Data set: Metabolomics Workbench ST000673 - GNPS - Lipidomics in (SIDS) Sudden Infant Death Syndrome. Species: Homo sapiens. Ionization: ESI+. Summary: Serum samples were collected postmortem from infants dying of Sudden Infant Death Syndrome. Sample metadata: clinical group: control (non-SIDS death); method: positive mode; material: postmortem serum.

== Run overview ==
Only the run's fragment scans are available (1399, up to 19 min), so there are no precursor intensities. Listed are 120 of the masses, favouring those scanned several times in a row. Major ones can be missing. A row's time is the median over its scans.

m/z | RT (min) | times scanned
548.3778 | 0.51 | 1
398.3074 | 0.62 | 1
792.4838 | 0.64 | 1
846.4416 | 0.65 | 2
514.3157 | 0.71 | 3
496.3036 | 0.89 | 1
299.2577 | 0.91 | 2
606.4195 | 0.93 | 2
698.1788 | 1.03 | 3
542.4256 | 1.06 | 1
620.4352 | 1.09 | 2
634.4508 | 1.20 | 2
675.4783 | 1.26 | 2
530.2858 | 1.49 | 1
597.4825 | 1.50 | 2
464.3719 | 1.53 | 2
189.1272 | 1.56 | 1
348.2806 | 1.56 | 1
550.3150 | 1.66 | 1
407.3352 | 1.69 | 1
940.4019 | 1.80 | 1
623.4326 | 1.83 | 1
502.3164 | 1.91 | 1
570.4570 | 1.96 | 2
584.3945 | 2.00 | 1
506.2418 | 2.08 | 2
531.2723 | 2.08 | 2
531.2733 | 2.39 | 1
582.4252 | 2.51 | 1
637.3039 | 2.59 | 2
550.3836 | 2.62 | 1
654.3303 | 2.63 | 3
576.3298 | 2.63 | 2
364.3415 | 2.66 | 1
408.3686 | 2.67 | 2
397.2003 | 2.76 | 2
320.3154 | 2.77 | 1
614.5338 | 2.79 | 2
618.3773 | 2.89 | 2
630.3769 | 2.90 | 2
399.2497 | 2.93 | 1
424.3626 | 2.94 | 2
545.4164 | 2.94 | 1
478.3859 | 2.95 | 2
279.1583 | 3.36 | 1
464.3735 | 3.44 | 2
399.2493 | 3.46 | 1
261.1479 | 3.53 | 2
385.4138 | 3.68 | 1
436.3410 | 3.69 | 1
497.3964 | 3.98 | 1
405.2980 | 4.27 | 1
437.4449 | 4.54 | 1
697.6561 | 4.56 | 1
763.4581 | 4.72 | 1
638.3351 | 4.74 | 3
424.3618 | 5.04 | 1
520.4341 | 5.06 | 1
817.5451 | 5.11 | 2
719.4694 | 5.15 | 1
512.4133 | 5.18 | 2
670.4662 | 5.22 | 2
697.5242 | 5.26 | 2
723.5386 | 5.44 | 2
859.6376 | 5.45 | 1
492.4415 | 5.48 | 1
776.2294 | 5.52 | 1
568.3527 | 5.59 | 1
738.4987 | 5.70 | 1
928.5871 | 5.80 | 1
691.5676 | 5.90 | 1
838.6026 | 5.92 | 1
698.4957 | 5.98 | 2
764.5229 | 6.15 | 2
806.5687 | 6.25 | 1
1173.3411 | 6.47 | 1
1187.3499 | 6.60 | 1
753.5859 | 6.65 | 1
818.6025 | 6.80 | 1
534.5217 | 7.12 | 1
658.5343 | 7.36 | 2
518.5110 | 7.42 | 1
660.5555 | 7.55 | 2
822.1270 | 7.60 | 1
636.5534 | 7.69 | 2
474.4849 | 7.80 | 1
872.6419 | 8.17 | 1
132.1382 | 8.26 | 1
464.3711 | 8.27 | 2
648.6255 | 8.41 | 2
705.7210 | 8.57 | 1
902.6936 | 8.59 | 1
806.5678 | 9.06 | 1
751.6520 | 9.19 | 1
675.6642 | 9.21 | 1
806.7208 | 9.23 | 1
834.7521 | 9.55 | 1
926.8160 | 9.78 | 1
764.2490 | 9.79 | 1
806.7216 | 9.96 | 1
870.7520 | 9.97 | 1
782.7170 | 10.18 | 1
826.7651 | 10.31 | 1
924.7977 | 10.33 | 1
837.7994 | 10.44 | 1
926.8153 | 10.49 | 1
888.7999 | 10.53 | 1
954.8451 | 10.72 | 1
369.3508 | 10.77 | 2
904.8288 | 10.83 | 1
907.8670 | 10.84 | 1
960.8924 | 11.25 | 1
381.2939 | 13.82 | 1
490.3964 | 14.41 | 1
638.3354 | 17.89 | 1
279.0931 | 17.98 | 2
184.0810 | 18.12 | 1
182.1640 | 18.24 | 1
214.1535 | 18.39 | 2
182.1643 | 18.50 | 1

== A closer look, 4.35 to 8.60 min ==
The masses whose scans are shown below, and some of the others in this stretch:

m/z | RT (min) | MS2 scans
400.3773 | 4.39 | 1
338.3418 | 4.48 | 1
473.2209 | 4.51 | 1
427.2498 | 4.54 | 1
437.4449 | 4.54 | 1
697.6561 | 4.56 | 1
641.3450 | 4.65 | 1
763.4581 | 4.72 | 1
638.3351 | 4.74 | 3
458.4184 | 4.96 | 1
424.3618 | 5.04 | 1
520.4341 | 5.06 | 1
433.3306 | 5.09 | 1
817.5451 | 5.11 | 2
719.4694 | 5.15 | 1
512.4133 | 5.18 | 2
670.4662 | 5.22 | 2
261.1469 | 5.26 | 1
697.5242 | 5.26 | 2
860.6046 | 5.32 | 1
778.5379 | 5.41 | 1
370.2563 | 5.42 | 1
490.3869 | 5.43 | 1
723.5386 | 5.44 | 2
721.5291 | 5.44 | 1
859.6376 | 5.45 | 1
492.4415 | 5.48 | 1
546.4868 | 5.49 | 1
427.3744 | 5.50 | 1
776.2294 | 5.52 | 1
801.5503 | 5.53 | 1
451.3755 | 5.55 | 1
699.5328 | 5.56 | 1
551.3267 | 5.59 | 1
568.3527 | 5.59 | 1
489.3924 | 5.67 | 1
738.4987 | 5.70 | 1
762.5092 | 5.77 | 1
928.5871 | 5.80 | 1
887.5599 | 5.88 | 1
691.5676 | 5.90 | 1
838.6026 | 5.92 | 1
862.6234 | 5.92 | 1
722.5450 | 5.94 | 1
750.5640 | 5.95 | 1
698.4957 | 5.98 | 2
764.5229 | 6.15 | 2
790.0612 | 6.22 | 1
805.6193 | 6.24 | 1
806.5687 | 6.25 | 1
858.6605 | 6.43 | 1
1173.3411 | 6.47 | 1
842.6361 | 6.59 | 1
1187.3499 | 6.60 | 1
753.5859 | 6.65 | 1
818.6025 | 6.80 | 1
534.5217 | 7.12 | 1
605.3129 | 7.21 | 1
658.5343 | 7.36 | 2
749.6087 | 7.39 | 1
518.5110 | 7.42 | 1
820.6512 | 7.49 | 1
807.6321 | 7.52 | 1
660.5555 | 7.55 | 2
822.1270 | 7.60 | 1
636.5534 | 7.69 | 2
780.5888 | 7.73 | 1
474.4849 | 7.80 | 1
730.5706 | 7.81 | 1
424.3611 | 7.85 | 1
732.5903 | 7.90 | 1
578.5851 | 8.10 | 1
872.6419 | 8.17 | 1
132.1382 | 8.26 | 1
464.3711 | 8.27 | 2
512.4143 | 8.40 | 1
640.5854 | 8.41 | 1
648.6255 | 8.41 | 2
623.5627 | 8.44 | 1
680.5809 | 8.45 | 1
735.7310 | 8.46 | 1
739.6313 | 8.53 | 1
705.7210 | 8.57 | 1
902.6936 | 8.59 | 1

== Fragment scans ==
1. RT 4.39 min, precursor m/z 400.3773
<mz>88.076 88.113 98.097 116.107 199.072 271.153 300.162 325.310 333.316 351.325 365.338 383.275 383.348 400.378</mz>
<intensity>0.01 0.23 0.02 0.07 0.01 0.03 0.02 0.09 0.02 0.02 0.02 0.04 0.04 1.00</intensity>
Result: C24H50NO3+; most likely C24H49NO3 as [M+H]+. No structure assigned. Likely class: Fatty Acyls.
Candidates for C24H49NO3 [M+H]+, with the chance of each: N,N-bis(3-hydroxypropyl)octadecanamide, CCCCCCCCCCCCCCCCCC(=O)N(CCCO)CCCO, p=10%; N,N-bis(2-hydroxypropyl)octadecanamide, CCCCCCCCCCCCCCCCCC(=O)N(CC(C)O)CC(C)O, p=4%; none of these, p=86%
Fragment ions: 400.378 C24H50NO3+ (precursor); 351.325 C23H43O2+; 333.316 C23H41O+; 325.310 C21H41O2+; 116.107 C6H14NO+; 98.097 C6H12N+; 88.113 C5H14N+; 88.076 C4H10NO+

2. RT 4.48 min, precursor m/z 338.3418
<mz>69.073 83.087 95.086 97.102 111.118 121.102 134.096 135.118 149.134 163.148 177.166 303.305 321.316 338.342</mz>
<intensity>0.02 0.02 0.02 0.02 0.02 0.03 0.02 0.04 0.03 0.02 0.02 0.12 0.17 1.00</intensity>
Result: Ion formula C22H44NO+; adduct and structure open. Likely class: Fatty Acyls.
Fragment ions: 338.342 C22H44NO+ (precursor); 321.316 C22H41O+; 303.305 C22H39+; 163.148 C12H19+; 135.118 C10H15+; 121.102 C9H13+; 111.118 C8H15+; 97.102 C7H13+; 95.086 C7H11+

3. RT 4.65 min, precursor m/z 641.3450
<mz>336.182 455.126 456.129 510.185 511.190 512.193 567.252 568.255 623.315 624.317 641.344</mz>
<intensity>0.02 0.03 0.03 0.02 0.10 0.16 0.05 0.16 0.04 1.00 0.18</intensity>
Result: Neutral losses: NH3 to 624.317. Candidate ion formulas, none certain: C39H46N4NaO3+, score 0.16. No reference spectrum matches.

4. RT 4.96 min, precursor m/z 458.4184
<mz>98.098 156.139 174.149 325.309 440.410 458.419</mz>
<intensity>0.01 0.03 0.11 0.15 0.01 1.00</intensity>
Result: C27H56NO4+; most likely C27H55NO4 as [M+H]+. No structure assigned. Likely class: Fatty Acyls.
Candidates for C27H55NO4 [M+H]+, with the chance of each: CCCCCCCCCCCCCCCCCC(=O)OC(C)CN(CC(C)O)CC(C)O (in silico), p=10%; none of these, p=90%
Fragment ions: 458.419 C27H56NO4+ (precursor); 440.410 C27H54NO3+; 325.309 C21H41O2+; 174.149 C9H20NO2+

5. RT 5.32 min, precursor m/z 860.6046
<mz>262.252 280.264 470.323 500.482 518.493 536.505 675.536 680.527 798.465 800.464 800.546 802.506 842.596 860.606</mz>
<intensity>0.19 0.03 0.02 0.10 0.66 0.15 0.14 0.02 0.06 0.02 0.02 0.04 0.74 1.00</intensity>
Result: A weak lead: Hex2Cer 34:2;O2, C46H85NO13, [M+H]+.
Fragment ions: 860.606 C46H86NO13+ (precursor); 842.596 C46H84NO12+; 675.536 C38H75O9+; 536.505 C34H66NO3+; 518.493 C34H64NO2+; 500.482 C34H62NO+; 262.252 C18H32N+

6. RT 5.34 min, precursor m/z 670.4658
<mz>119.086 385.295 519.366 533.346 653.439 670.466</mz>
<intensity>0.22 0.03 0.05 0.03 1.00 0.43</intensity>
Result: C40H64NO7+; most likely C40H60O7 as [M+NH4]+. No structure assigned.
Fragment ions: 670.466 C40H64NO7+ (precursor); 653.439 C40H61O7+; 519.366 C31H51O6+; 119.086 C9H11+

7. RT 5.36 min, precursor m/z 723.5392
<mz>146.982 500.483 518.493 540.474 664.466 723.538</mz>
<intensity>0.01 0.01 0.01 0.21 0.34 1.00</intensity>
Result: A weak lead: SM 34:2;O2, C39H77N2O6P, [M+Na]+.
Fragment ions: 723.538 C39H77N2NaO6P+ (precursor); 664.466 C36H68NNaO6P+

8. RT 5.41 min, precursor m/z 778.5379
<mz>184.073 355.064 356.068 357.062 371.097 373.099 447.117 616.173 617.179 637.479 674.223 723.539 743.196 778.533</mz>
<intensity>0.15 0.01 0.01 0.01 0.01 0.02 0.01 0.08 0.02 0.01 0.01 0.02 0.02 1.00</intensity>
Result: PC 36:6, C44H76NO8P, [M+H]+; phosphatidylcholine by its class-specific fragments.
Fragment ions: 778.533 C44H77NO8P+ (precursor); 184.073 C5H15NO4P+

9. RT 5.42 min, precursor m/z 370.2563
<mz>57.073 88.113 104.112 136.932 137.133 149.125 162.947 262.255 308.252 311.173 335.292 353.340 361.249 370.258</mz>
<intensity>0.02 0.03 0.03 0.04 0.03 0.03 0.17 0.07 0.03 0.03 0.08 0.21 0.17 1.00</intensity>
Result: Small ions: 137.133 C10H17+. No confident formula. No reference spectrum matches.

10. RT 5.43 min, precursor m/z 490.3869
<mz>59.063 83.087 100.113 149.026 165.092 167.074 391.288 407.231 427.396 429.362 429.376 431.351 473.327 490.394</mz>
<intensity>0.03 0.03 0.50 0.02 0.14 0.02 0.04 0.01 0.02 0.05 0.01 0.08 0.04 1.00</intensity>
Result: Candidate ion formulas, none certain: C30H52NO4+, score 0.60. The first would be C30H51NO4 as [M+H]+. Under C30H52NO4+: fragment formulas: 431.351 C28H47O3+, 165.092 C10H13O2+, 100.113 C6H14N+, 83.087 C6H11+. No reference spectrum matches.

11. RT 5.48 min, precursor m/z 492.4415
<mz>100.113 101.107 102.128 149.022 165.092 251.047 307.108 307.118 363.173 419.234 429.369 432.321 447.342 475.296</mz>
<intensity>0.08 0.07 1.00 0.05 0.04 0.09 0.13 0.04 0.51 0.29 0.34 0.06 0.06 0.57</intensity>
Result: Small ions: 102.128 C6H16N+, 101.107 C5H13N2+, 100.113 C6H14N+. No confident formula. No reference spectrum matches.

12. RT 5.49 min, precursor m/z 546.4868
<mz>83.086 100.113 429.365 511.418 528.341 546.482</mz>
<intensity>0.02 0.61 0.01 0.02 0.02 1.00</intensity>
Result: Candidate ion formulas, none certain: C35H64NO3+, score 0.75. The first would be C35H63NO3 as [M+H]+. Under C35H64NO3+: peaks explained: 100.113 C6H14N+, 83.086 C6H11+. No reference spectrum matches.

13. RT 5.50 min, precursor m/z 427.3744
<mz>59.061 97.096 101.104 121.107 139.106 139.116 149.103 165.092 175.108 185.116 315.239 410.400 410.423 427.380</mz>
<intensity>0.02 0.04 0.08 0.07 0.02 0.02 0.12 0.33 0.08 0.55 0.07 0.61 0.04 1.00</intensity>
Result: Ion formula C26H51O4+; adduct and structure open. A better scan would help confirm this.

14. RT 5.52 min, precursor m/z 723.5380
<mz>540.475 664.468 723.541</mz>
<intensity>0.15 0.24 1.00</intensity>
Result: A weak lead: SM 34:2;O2, C39H77N2O6P, [M+Na]+.
Fragment ions: 723.541 C39H77N2NaO6P+ (precursor); 664.468 C36H68NNaO6P+

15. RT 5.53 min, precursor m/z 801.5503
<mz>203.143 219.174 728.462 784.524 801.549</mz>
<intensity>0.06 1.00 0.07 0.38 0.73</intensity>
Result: [M+NH4]+ of C48H69N3O6; best candidate, uncertain: Irganox 3114, CC(C)(C)c1cc(Cn2c(=O)n(Cc3cc(C(C)(C)C)c(O)c(C(C)(C)C)c3)c(=O)n(Cc3cc(C(C)(C)C)c(O)c(C(C)(C)C)c3)c2=O)cc(C(C)(C)C)c1O.
Candidates for C48H69N3O6 [M+NH4]+, with the chance of each: Irganox 3114, CC(C)(C)c1cc(Cn2c(=O)n(Cc3cc(C(C)(C)C)c(O)c(C(C)(C)C)c3)c(=O)n(Cc3cc(C(C)(C)C)c(O)c(C(C)(C)C)c3)c2=O)cc(C(C)(C)C)c1O, p=66%; none of these, p=34%
Fragment ions: 801.549 C48H73N4O6+ (precursor); 784.524 C48H70N3O6+; 728.462 C44H62N3O6+; 219.174 C15H23O+; 203.143 C14H19O+

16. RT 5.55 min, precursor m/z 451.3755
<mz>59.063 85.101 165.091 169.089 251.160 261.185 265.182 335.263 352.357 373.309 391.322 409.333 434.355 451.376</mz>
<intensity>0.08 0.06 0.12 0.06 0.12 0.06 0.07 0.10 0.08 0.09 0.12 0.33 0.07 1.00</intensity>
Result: Small ions: 85.101 C6H13+. No confident formula. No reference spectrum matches.

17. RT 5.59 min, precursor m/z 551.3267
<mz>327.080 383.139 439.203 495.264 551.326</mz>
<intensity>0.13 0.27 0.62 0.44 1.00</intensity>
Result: [M+H]+ of C34H47O4P; best candidate, uncertain: bis(2,4-ditert-butylphenyl) phenyl phosphate, CC(C)(C)c1ccc(OP(=O)(Oc2ccccc2)Oc2ccc(C(C)(C)C)cc2C(C)(C)C)c(C(C)(C)C)c1.
Candidates for C34H47O4P [M+H]+, with the chance of each: bis(2,4-ditert-butylphenyl) phenyl phosphate, CC(C)(C)c1ccc(OP(=O)(Oc2ccccc2)Oc2ccc(C(C)(C)C)cc2C(C)(C)C)c(C(C)(C)C)c1, p=55%; none of these, p=45%
Fragment ions: 551.326 C34H48O4P+ (precursor); 495.264 C30H40O4P+; 439.203 C26H32O4P+; 383.139 C22H24O4P+; 327.080 C18H16O4P+

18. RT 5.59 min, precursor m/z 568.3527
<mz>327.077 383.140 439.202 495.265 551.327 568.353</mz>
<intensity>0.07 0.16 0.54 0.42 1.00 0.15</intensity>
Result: Comes out with scan 17, and together they fit one molecule, C34H47O4P, as [M+H]+ there and [M+NH4]+ here. So this ion is probably C34H51NO4P+.
Candidates for C34H47O4P [M+NH4]+, with the chance of each: bis(2,4-ditert-butylphenyl) phenyl phosphate, CC(C)(C)c1ccc(OP(=O)(Oc2ccccc2)Oc2ccc(C(C)(C)C)cc2C(C)(C)C)c(C(C)(C)C)c1, p=22%; CC(C)(C)c1ccc(OP(=O)(Oc2ccc(C(C)(C)C)cc2)Oc2ccc(C(C)(C)C)cc2C(C)(C)C)cc1 (in silico), p=12%; none of these, p=66%
Fragment ions: 568.353 C34H51NO4P+ (precursor); 551.327 C34H48O4P+; 495.265 C30H40O4P+; 439.202 C26H32O4P+; 383.140 C22H24O4P+; 327.077 C18H16O4P+

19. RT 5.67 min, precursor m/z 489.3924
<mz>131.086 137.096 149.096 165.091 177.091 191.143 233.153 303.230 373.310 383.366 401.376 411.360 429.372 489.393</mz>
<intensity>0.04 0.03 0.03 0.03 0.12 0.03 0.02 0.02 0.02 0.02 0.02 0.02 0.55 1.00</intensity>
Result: Ion formula C31H53O4+; adduct and structure open.
Fragment ions: 489.393 C31H53O4+ (precursor); 429.372 C29H49O2+; 191.143 C13H19O+; 177.091 C11H13O2+; 165.091 C10H13O2+; 149.096 C10H13O+; 137.096 C9H13O+; 131.086 C10H11+

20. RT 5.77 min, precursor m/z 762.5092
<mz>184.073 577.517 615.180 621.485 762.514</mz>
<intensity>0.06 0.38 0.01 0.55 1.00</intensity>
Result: Level 4: C43H73NO8P+.
Fragment ions: 762.514 C43H73NO8P+ (precursor); 577.517 C37H69O4+; 184.073 C5H15NO4P+

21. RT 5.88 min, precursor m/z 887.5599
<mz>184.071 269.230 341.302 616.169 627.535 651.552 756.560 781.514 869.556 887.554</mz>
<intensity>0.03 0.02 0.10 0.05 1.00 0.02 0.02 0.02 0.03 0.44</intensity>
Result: A weak lead: PI 38:4, C47H83O13P, [M+H]+.
Fragment ions: 887.554 C47H84O13P+ (precursor); 627.535 C41H71O4+

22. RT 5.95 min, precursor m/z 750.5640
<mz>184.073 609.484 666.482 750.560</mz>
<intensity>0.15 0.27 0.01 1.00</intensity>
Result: Likely the lipid PS O-34:0 (C40H80NO9P, [M+H]+).
Fragment ions: 750.560 C40H81NO9P+ (precursor); 609.484 C33H70O7P+; 184.073 C5H15NO4P+

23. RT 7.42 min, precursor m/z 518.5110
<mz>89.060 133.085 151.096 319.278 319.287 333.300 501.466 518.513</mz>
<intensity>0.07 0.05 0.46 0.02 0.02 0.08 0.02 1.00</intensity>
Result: C31H68NO4+; most likely C31H64O4 as [M+NH4]+. No structure assigned. Likely class: Organooxygen compounds.
Candidates for C31H64O4 [M+NH4]+, with the chance of each: 2-[2-(2-pentacosoxyethoxy)ethoxy]ethanol, CCCCCCCCCCCCCCCCCCCCCCCCCOCCOCCOCCO, p=39%; 1-[2-[2-(2-dodecoxyethoxy)ethoxy]ethoxy]tridecane, CCCCCCCCCCCCCOCCOCCOCCOCCCCCCCCCCCC, p=19%; none of these, p=42%
Fragment ions: 518.513 C31H68NO4+ (precursor); 333.300 C19H41O4+; 151.096 C6H15O4+

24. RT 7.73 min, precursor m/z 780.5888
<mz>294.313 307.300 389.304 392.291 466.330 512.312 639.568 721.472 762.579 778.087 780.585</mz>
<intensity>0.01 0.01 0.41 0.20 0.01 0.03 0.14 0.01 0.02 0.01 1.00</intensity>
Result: A weak lead: PE O-40:5, C45H82NO7P, [M+H]+.
Fragment ions: 780.585 C45H83NO7P+ (precursor); 639.568 C43H75O3+; 512.312 C27H47NO6P+; 392.291 C20H43NO4P+; 389.304 C25H41O3+

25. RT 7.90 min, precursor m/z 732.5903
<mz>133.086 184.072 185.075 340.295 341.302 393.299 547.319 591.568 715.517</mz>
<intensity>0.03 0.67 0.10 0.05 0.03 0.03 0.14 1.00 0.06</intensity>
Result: Ion formula probably C41H83NO7P+.
Fragment ions: 591.568 C39H75O3+

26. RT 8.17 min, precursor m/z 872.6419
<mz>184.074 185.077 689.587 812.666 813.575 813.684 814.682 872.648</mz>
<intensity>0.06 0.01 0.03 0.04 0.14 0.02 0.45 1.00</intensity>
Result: Ion formula probably C50H92NNaO7P+.

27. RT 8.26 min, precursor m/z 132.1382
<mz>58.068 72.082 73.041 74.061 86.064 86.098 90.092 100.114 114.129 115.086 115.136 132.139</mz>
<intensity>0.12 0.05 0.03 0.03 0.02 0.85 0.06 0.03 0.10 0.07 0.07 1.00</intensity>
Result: Ion formula C7H18NO+; adduct and structure open. A better scan would help confirm this.

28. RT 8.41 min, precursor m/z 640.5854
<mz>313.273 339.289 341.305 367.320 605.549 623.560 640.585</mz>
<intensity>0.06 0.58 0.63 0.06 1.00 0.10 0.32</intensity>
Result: Lipid: DG 18:0_18:1 (C39H74O5, [M+NH4]+).
Fragment ions: 640.585 C39H78NO5+ (precursor); 623.560 C39H75O5+; 605.549 C39H73O4+; 367.320 C23H43O3+; 341.305 C21H41O3+; 339.289 C21H39O3+; 313.273 C19H37O3+

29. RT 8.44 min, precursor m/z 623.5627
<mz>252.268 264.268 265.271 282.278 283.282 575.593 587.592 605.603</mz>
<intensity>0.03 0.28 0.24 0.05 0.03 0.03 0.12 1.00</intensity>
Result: Comes out with scan 28, and the two masses fit one molecule, C39H74O5, as [M+NH4]+ there and [M+H]+ here. The ion is then C39H75O5+.

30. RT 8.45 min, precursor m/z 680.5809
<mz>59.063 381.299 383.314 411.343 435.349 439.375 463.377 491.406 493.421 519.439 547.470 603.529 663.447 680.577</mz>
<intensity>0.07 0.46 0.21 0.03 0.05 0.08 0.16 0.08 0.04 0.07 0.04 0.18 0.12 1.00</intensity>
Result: Level 3: TG 38:2 | C41H74O6 | [M+NH4]+.
Fragment ions: 680.577 C41H78NO6+ (precursor); 547.470 C35H63O4+; 519.439 C33H59O4+; 493.421 C31H57O4+; 491.406 C31H55O4+; 463.377 C29H51O4+; 439.375 C27H51O4+; 435.349 C27H47O4+; 383.314 C23H43O4+; 381.299 C23H41O4+

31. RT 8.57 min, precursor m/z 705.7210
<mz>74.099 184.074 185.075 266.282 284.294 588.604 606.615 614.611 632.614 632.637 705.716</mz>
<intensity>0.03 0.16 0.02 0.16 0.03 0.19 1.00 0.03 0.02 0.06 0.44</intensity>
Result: Candidate ion formulas, none certain: C46H93N2O2+, score 0.43. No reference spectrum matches.

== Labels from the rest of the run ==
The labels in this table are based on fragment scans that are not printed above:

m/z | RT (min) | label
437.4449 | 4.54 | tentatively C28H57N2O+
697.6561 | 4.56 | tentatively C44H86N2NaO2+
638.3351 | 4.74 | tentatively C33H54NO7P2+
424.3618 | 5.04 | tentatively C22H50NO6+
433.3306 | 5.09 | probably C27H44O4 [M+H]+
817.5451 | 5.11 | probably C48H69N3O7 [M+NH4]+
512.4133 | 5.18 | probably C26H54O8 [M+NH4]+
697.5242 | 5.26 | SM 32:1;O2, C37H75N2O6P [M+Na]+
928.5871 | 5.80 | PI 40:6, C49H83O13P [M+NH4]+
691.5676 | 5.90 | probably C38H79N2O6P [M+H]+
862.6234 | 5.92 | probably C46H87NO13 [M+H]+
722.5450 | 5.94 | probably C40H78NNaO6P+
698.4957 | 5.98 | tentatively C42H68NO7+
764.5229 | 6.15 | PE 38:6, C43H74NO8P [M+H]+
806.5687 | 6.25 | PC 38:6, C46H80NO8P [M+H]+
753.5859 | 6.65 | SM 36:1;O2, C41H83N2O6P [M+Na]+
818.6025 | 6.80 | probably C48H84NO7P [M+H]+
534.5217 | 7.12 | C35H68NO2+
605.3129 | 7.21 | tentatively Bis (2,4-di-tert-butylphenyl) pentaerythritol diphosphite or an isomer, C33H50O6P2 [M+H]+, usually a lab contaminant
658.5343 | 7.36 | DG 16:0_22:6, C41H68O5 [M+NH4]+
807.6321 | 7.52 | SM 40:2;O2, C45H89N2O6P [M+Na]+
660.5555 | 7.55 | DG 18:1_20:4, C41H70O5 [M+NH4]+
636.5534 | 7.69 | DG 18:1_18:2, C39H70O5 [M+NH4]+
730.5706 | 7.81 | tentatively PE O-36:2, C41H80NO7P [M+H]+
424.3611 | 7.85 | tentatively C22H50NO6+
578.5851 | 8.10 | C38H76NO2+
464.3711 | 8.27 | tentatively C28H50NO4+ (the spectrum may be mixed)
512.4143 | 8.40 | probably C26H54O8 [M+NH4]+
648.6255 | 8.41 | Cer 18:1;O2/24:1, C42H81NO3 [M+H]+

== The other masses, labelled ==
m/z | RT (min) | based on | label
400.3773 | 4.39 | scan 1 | probably C24H49NO3 [M+H]+
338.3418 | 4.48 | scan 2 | C22H44NO+
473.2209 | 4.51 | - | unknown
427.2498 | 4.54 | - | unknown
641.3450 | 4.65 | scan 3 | unknown
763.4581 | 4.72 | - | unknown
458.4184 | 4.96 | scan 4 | probably C27H55NO4 [M+H]+
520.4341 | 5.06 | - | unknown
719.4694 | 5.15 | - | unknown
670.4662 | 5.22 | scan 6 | probably C40H60O7 [M+NH4]+
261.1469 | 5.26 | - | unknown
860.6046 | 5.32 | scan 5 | tentatively Hex2Cer 34:2;O2, C46H85NO13 [M+H]+
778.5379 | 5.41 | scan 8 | PC 36:6, C44H76NO8P [M+H]+
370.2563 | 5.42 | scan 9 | unknown
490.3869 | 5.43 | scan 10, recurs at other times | unknown (perhaps background, or a peak's tail)
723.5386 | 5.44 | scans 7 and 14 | tentatively SM 34:2;O2, C39H77N2O6P [M+Na]+
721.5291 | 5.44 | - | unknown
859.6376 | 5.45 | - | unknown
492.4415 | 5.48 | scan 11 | unknown
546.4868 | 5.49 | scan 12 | unknown
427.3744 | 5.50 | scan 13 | probably C26H51O4+
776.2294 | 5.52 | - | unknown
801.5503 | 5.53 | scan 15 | tentatively Irganox 3114, C48H69N3O6 [M+NH4]+, usually a lab contaminant
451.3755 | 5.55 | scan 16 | unknown
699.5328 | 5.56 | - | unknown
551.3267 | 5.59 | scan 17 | tentatively bis(2,4-ditert-butylphenyl) phenyl phosphate, C34H47O4P [M+H]+, usually a lab contaminant
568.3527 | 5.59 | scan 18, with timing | probably [M+NH4]+ of the molecule that gives 551.3267 (tentatively bis(2,4-ditert-butylphenyl) phenyl phosphate), usually a lab contaminant
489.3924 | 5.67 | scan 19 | C31H53O4+
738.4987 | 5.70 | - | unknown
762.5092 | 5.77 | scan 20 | C43H73NO8P+
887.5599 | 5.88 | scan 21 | tentatively PI 38:4, C47H83O13P [M+H]+
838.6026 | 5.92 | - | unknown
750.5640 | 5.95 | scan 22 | likely PS O-34:0, C40H80NO9P [M+H]+
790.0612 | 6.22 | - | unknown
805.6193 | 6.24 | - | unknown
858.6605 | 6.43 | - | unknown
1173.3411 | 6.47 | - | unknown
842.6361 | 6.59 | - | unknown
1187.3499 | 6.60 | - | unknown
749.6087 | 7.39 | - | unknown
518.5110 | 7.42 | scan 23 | probably C31H64O4 [M+NH4]+
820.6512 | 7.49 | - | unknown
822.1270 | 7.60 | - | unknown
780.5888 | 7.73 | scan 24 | tentatively PE O-40:5, C45H82NO7P [M+H]+
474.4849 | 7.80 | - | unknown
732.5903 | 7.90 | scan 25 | tentatively C41H83NO7P+
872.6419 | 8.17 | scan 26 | tentatively C50H92NNaO7P+
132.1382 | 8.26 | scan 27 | probably C7H18NO+
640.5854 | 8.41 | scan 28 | DG 18:0_18:1, C39H74O5 [M+NH4]+
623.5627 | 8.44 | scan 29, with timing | probably [M+H]+ of the molecule that gives 640.5854 (DG 18:0_18:1)
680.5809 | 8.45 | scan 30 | TG 38:2, C41H74O6 [M+NH4]+
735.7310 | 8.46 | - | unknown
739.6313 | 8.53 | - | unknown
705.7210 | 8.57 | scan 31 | unknown
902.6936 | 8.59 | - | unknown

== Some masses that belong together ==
- At 5.59 min, 2 masses probably come from one molecule, tentatively bis(2,4-ditert-butylphenyl) phenyl phosphate (C34H47O4P), usually a lab contaminant: 551.3267 [M+H]+ and 568.3527 [M+NH4]+.
- At 8.41 min, 2 masses probably come from one molecule, DG 18:0_18:1 (C39H74O5): 640.5854 [M+NH4]+ and 623.5627 [M+H]+.